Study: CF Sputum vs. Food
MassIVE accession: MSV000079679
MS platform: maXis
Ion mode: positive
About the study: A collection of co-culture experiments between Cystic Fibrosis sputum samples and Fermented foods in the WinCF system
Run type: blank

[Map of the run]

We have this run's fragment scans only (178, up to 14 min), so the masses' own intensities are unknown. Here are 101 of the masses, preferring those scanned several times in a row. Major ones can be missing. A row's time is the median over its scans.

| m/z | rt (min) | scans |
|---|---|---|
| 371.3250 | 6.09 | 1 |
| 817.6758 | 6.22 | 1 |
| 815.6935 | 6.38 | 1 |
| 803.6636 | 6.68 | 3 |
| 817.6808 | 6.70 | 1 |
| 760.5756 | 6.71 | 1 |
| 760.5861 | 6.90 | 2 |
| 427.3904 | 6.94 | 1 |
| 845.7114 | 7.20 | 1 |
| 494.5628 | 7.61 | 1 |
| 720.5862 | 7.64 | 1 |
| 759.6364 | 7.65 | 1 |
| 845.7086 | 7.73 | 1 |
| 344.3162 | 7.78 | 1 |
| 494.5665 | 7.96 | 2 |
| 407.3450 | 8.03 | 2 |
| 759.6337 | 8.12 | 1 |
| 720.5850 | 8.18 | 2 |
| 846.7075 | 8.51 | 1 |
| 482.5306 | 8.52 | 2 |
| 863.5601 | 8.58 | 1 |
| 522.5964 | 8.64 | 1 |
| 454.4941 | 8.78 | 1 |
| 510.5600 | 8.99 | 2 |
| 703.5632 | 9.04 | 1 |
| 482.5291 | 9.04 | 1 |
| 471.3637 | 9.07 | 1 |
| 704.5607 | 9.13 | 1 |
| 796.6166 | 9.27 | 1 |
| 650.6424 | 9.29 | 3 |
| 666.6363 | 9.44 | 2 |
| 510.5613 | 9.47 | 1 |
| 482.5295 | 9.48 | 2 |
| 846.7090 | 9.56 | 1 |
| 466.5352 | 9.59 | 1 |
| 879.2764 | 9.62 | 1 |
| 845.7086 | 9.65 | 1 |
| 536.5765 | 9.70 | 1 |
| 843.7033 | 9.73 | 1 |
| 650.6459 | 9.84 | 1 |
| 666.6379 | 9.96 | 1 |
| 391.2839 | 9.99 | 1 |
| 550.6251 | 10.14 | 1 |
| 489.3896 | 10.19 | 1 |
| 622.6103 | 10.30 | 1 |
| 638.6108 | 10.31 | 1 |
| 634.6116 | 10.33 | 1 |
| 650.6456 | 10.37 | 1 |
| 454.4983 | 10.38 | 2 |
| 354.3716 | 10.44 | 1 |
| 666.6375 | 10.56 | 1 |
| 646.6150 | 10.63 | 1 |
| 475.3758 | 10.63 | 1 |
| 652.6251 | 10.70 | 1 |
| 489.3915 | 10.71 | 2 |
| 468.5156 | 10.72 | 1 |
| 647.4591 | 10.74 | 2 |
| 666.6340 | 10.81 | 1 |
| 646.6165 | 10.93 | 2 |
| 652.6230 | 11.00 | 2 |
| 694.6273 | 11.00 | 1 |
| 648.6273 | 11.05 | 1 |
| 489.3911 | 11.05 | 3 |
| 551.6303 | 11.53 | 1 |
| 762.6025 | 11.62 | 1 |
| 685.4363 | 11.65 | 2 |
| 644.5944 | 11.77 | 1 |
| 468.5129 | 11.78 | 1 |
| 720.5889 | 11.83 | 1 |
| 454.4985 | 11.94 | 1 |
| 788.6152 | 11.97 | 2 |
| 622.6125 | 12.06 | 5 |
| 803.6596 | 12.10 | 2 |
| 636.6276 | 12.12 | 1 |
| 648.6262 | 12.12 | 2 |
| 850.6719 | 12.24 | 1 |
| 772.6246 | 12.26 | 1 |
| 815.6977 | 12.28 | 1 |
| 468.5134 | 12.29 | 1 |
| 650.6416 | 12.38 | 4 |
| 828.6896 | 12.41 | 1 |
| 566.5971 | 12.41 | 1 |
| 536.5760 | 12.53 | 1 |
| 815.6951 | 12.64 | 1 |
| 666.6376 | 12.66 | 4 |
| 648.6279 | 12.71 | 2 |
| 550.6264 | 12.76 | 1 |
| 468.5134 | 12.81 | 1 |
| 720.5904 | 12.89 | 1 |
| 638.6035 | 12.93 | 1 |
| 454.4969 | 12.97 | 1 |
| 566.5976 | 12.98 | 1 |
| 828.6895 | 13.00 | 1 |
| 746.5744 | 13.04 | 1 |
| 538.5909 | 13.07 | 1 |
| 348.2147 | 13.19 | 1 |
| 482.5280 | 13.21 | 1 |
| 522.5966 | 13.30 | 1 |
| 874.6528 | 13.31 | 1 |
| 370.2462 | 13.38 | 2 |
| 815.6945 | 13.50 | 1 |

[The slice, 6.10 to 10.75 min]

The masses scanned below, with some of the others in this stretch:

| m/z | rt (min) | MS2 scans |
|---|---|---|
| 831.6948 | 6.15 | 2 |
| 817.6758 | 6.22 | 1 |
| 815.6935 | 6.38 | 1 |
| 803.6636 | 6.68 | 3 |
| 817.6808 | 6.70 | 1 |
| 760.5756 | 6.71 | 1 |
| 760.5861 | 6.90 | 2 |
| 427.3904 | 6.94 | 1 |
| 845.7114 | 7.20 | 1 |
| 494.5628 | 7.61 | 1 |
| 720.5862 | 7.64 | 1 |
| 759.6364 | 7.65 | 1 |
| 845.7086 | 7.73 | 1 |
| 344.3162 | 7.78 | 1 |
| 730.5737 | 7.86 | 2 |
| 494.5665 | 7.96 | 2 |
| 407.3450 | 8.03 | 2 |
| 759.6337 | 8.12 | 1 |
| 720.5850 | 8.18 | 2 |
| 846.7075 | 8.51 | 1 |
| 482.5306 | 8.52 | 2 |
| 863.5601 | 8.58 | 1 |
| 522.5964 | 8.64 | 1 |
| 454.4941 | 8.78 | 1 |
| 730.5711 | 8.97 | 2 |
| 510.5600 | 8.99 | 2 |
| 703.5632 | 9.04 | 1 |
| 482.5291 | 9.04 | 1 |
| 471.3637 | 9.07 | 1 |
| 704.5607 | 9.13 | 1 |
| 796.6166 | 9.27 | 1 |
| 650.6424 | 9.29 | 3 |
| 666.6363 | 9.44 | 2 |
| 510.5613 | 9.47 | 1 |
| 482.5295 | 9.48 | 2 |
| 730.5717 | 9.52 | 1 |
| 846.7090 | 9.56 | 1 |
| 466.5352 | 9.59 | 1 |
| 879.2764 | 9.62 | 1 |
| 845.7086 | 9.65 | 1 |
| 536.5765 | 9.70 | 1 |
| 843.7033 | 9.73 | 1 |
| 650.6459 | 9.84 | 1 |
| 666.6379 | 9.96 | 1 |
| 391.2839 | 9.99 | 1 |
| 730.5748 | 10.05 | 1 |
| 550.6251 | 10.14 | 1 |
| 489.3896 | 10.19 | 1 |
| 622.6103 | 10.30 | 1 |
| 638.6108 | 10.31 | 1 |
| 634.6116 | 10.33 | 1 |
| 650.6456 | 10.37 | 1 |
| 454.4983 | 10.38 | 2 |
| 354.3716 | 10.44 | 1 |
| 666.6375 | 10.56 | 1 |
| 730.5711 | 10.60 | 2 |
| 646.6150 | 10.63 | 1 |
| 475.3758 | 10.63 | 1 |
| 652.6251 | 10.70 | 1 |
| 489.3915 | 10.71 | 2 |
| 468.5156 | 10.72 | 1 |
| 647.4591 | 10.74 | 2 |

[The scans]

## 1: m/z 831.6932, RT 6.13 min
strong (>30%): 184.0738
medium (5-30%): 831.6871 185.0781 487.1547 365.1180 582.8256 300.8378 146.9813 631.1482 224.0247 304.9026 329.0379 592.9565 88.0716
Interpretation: A weak lead: SM 42:0;O4, C47H97N2O8P, [M+H-H2O]+. A better scan would help confirm this. (p = 0.67).
Peak formulas, by exact mass: 224.0247 C10H9O4P+•; 831.6871 precursor

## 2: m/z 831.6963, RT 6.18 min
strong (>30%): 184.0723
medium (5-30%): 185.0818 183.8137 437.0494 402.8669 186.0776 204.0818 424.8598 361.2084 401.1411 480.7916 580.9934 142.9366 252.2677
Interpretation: Best ion formula, uncertain: C47H96N2O7P+. (p = 0.57).
Peak formulas, by exact mass: 185.0818 C9H13O4+; 204.0818 C15H10N+

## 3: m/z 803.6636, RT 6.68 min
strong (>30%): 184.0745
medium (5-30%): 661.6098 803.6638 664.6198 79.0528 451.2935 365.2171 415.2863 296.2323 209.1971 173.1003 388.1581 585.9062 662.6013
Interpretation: A weak lead: SM 40:0;O4, C45H93N2O8P, [M+H-H2O]+. (p = 0.57).
Peak formulas, by exact mass: 451.2935 C21H44N2O6P+; 803.6638 precursor

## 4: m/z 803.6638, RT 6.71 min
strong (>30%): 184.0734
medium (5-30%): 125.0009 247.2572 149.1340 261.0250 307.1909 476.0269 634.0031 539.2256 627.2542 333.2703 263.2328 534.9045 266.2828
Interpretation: Probably SM 40:0;O4, C45H93N2O8P, as [M+H-H2O]+. (p = 0.74).
Peak formulas, by exact mass: 125.0009 C2H6O4P+; 263.2328 C13H31N2O3+; 307.1909 C18H27O4+

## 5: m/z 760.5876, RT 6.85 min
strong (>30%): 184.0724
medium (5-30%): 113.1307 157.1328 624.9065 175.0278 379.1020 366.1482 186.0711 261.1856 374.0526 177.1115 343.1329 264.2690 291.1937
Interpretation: Lipid: PC 34:1 (C42H82NO8P, [M+H]+). Only the total of carbons and double bonds is known.
Peak formulas, by exact mass: 261.1856 C17H25O2+

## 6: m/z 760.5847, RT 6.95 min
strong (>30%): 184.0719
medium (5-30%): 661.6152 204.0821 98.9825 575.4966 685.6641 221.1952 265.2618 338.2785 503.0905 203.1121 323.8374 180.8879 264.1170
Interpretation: The ion is C42H83NO8P+. A better scan would help confirm this.

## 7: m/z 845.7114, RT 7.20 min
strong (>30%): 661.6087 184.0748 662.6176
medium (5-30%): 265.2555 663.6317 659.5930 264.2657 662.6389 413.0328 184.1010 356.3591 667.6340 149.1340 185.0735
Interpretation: Best ion formula, uncertain: C48H98N2O7P+.

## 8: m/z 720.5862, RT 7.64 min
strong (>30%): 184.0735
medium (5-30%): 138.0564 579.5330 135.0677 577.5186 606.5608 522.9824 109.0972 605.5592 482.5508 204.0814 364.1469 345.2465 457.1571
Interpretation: [M+H]+ of PC O-32:0, C40H82NO7P (rule-based lipid annotation). Only the total of carbons and double bonds is known.
Peak formulas, by exact mass: 135.0677 C8H9NO+•; 577.5186 C37H69O4+; 579.5330 C37H71O4+; 606.5608 C35H77NO4P+ (loss of C5H6O3)

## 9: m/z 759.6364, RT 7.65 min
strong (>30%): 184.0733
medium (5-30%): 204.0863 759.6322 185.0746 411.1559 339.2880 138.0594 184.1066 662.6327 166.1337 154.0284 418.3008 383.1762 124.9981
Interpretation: Level 3: SM 38:1;O2 | C43H87N2O6P | [M+H]+.
Peak formulas, by exact mass: 124.9981 C4HN2O3+; 759.6322 precursor

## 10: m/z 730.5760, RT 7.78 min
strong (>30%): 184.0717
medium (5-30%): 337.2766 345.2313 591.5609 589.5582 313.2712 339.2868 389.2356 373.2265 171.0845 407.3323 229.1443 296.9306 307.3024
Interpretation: Best ion formula, uncertain: C41H81NO7P+.

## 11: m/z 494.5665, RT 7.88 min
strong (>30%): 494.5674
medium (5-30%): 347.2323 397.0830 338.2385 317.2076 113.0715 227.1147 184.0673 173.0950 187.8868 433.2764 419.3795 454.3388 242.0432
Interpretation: Best ion formula, uncertain: C34H72N+. A better scan would help confirm this.

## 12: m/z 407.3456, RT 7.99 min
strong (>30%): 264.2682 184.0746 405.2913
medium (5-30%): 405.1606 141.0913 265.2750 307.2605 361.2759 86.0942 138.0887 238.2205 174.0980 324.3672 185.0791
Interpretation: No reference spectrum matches. No formula scored well. By mass alone: 141.0913 C8H13O2+.

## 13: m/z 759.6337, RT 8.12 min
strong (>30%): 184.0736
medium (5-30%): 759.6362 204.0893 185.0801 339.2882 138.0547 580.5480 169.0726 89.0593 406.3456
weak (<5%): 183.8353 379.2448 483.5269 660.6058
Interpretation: [M+H]+ of SM 38:1;O2, C43H87N2O6P (rule-based lipid annotation).
Peak formulas, by exact mass: 138.0547 C7H8NO2+; 204.0893 C11H12N2O2+•; 339.2882 C21H39O3+; 483.5269 C31H67N2O+; 580.5480 C40H70NO+; 660.6058 C39H83NO4P+ (loss of C4H5NO2); 759.6362 precursor

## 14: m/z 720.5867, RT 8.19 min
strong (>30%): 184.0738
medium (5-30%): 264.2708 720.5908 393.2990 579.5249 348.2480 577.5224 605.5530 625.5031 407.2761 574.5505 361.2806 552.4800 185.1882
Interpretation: Lipid: PC O-32:0 (C40H82NO7P, [M+H]+).
Peak formulas, by exact mass: 393.2990 C24H41O4+; 577.5224 C37H69O4+; 605.5530 C39H73O4+; 720.5908 precursor

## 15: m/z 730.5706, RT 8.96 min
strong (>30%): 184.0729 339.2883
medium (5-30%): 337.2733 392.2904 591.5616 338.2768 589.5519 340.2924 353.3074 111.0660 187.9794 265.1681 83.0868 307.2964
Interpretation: The ion is C41H81NO7P+. (p = 1.00). Class: Glycerophospholipids.
Peak formulas, by exact mass: 337.2733 C21H37O3+; 339.2883 C21H39O3+; 353.3074 C22H41O3+

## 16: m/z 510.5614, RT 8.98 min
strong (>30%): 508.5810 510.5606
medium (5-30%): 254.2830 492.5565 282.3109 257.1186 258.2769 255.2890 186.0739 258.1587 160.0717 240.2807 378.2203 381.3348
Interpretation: Best ion formula, uncertain: C34H72NO+. A better scan would help confirm this. Much of the strong signal is not assigned to this ion.

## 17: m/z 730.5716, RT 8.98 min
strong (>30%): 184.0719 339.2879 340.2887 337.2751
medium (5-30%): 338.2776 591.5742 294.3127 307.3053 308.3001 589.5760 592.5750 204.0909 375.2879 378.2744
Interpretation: The ion is C41H81NO7P+. A better scan would help confirm this.

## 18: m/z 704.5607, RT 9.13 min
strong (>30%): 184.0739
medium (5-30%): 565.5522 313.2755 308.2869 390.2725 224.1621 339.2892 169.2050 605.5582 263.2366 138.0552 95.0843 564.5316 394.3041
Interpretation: ether phosphatidylcholine; PC O-31:1; C39H78NO7P; [M+H]+.
Peak formulas, by exact mass: 138.0552 C7H8NO2+; 263.2366 C18H31O+; 313.2755 C19H37O3+; 339.2892 C21H39O3+

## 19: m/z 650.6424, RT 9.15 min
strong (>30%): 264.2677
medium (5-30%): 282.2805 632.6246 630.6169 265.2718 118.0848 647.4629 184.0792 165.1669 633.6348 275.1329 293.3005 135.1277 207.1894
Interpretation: The fragments point to ceramide: Cer 18:1;O2/24:0, C42H83NO3, [M+H]+. Double-bond positions are not determined.
Peak formulas, by exact mass: 282.2805 C18H36NO+

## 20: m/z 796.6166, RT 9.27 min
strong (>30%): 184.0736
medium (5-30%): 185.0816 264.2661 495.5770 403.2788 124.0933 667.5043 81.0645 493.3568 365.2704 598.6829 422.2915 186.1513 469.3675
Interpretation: Best ion formula, uncertain: C44H88NNaO7P+. Another ion of the same compound would help confirm this. (p = 0.51).
Peak formulas, by exact mass: 185.0816 C9H13O4+; 365.2704 C22H37O4+; 469.3675 C24H54O6P+; 667.5043 C37H73NaO6P+ (loss of C7H15NO)

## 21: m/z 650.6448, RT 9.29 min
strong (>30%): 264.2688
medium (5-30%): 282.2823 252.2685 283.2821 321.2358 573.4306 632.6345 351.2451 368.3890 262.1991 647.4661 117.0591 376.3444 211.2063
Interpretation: Likely formula C42H83NO3 ([M+H]+, ion C42H84NO3+). (p = 0.74). Class: Sphingolipids.
Peak formulas, by exact mass: 211.2063 C14H27O+; 252.2685 C17H34N+; 368.3890 C24H50NO+; 632.6345 C42H82NO2+ (loss of H2O)

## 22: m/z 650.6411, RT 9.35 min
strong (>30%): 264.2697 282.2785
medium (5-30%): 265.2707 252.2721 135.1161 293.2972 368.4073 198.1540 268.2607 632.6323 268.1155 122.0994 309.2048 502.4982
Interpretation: ceramide; Cer 18:1;O2/24:0; C42H83NO3; [M+H]+. Double-bond positions are not determined.
Peak formulas, by exact mass: 135.1161 C10H15+; 282.2785 C18H36NO+; 632.6323 C42H82NO2+ (loss of H2O)

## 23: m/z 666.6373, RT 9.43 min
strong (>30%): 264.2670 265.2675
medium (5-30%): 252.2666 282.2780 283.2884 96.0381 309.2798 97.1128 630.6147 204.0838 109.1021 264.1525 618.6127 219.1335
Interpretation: Best ion formula, uncertain: C42H84NO4+.

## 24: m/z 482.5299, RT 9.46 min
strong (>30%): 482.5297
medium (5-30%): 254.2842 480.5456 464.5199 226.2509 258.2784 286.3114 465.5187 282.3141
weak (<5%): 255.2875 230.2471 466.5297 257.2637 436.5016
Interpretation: Best ion formula, uncertain: C32H68NO+. This spectrum alone may not be enough to confirm it.

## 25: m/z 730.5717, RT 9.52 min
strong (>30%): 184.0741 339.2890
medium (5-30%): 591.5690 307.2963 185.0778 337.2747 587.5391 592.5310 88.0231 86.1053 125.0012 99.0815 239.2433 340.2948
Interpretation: Best ion formula, uncertain: C41H81NO7P+. A better scan would help confirm this. (p = 0.85).
Peak formulas, by exact mass: 99.0815 C6H11O+; 337.2747 C21H37O3+; 339.2890 C21H39O3+; 587.5391 C39H71O3+; 591.5690 C39H75O3+ (loss of C2H6NO4P); 592.5310 C37H70NO4+ (loss of C4H11O3P)

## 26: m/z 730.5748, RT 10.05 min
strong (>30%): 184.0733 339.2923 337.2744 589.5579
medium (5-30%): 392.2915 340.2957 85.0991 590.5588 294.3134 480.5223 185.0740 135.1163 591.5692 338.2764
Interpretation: The ion is C41H81NO7P+. (p = 0.92). Class: Glycerophospholipids.
Peak formulas, by exact mass: 135.1163 C10H15+; 337.2744 C21H37O3+; 339.2923 C24H37N+•; 392.2915 C20H43NO4P+; 589.5579 C39H73O3+ (loss of C2H8NO4P); 591.5692 C39H75O3+ (loss of C2H6NO4P)

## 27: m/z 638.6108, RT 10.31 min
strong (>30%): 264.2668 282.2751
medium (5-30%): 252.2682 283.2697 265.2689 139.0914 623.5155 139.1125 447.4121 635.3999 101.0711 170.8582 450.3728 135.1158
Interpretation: Best ion formula, uncertain: C40H80NO4+. A better scan would help confirm this. Much of the strong signal is not assigned to this ion.

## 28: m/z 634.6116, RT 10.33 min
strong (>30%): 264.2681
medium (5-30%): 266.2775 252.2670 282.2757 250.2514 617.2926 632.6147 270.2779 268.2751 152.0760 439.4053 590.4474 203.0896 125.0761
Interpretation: Best ion formula, uncertain: C41H80NO3+.

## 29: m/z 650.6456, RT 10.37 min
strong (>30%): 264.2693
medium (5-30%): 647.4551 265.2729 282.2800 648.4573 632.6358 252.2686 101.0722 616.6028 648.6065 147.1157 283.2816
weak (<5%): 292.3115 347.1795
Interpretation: Level 3: Cer 18:1;O2/24:0 | C42H83NO3 | [M+H]+.
Peak formulas, by exact mass: 252.2686 C17H34N+; 282.2800 C18H36NO+; 616.6028 C41H78NO2+; 632.6358 C42H82NO2+ (loss of H2O)

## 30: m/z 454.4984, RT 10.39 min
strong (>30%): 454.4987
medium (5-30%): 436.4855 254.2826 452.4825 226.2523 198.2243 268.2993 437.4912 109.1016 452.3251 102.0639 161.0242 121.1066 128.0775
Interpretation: Best ion formula, uncertain: C30H64NO+.

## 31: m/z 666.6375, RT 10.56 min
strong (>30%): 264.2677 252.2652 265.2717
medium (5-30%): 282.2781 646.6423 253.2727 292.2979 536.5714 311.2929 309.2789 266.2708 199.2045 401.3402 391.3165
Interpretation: Probably Cer 42:1;O3, C42H83NO4, as [M+H]+.

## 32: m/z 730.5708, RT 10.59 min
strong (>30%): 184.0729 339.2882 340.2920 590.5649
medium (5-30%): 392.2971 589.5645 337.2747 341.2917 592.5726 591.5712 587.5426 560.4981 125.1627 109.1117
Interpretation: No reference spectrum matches. No formula scored well.

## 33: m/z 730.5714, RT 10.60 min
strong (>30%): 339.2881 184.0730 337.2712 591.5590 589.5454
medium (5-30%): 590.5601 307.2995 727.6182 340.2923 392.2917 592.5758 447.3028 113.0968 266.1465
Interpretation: The ion is best explained as C41H81NO7P+.
Peak formulas, by exact mass: 113.0968 C7H13O+; 307.2995 C21H39O+; 392.2917 C20H43NO4P+

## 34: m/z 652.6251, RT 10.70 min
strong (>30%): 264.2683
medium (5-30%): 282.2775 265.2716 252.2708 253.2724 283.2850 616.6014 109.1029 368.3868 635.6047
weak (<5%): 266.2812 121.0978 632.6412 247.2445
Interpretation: Likely formula C41H81NO4 ([M+H]+, ion C41H82NO4+). A better scan would help confirm this. (p = 0.90).
Peak formulas, by exact mass: 616.6014 C41H78NO2+ (loss of 2 H2O)

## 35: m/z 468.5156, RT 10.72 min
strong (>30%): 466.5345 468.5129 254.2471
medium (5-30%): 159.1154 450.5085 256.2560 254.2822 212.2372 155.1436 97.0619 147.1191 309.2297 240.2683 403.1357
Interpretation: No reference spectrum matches. No formula scored well. By mass alone: 155.1436 C10H19O+.

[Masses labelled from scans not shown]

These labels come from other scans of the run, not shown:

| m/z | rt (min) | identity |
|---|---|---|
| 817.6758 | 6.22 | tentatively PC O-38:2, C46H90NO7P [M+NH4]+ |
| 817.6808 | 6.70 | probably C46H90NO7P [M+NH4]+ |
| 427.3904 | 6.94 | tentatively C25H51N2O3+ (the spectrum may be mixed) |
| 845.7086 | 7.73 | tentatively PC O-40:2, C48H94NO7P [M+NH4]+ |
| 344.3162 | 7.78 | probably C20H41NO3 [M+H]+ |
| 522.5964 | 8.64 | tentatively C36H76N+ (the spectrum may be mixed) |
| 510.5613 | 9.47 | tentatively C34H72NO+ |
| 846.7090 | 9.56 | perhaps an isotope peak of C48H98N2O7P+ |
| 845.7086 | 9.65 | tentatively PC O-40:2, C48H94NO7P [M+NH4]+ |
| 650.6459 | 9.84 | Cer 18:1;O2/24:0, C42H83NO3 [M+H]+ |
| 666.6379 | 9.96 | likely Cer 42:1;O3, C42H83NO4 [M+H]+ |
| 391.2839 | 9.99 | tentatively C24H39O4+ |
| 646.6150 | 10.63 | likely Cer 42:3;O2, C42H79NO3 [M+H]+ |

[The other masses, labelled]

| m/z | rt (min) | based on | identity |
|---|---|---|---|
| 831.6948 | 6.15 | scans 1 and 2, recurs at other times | tentatively SM 42:0;O4, C47H97N2O8P [M+H-H2O]+ (perhaps background, or a peak's tail) |
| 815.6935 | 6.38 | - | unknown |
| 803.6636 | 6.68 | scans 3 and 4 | likely SM 40:0;O4, C45H93N2O8P [M+H-H2O]+ |
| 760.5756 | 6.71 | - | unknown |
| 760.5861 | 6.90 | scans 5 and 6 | PC 34:1, C42H82NO8P [M+H]+ |
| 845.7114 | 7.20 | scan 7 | tentatively C48H98N2O7P+ |
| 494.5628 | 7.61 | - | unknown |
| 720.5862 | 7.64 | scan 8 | PC O-32:0, C40H82NO7P [M+H]+ |
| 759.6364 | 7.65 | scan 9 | SM 38:1;O2, C43H87N2O6P [M+H]+ |
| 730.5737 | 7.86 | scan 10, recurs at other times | tentatively C41H81NO7P+ (perhaps background, or a peak's tail) |
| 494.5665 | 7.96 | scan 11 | tentatively C34H72N+ |
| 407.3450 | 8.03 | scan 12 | unknown |
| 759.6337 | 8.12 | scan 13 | SM 38:1;O2, C43H87N2O6P [M+H]+ |
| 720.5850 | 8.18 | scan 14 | PC O-32:0, C40H82NO7P [M+H]+ |
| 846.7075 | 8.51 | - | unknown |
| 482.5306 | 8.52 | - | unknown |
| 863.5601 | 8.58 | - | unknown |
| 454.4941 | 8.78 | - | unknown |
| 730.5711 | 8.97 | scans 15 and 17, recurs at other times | C41H81NO7P+ (perhaps background, or a peak's tail) |
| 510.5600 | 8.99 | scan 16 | tentatively C34H72NO+ (the spectrum may be mixed) |
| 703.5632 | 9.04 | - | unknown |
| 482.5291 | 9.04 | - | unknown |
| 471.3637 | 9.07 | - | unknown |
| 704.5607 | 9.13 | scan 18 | PC O-31:1, C39H78NO7P [M+H]+ |
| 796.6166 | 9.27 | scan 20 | tentatively C44H88NNaO7P+ |
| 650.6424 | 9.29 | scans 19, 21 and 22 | Cer 18:1;O2/24:0, C42H83NO3 [M+H]+ |
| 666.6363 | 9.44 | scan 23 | tentatively C42H84NO4+ |
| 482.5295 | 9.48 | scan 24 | tentatively C32H68NO+ |
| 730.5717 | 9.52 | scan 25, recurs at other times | tentatively C41H81NO7P+ (perhaps background, or a peak's tail) |
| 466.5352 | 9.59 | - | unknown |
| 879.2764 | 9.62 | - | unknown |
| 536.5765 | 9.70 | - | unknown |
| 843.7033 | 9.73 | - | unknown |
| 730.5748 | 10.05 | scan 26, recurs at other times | C41H81NO7P+ (perhaps background, or a peak's tail) |
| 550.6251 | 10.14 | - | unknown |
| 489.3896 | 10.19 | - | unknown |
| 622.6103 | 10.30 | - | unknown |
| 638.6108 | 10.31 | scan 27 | tentatively C40H80NO4+ (the spectrum may be mixed) |
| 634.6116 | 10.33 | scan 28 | tentatively C41H80NO3+ |
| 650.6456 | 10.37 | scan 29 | Cer 18:1;O2/24:0, C42H83NO3 [M+H]+ |
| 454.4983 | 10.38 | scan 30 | tentatively C30H64NO+ |
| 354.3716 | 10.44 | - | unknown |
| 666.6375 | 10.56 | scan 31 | likely Cer 42:1;O3, C42H83NO4 [M+H]+ |
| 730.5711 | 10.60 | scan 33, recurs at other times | C41H81NO7P+ (perhaps background, or a peak's tail) |
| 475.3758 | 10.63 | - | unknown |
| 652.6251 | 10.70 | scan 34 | probably C41H81NO4 [M+H]+ |
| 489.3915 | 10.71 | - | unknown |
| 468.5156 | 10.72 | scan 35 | unknown |
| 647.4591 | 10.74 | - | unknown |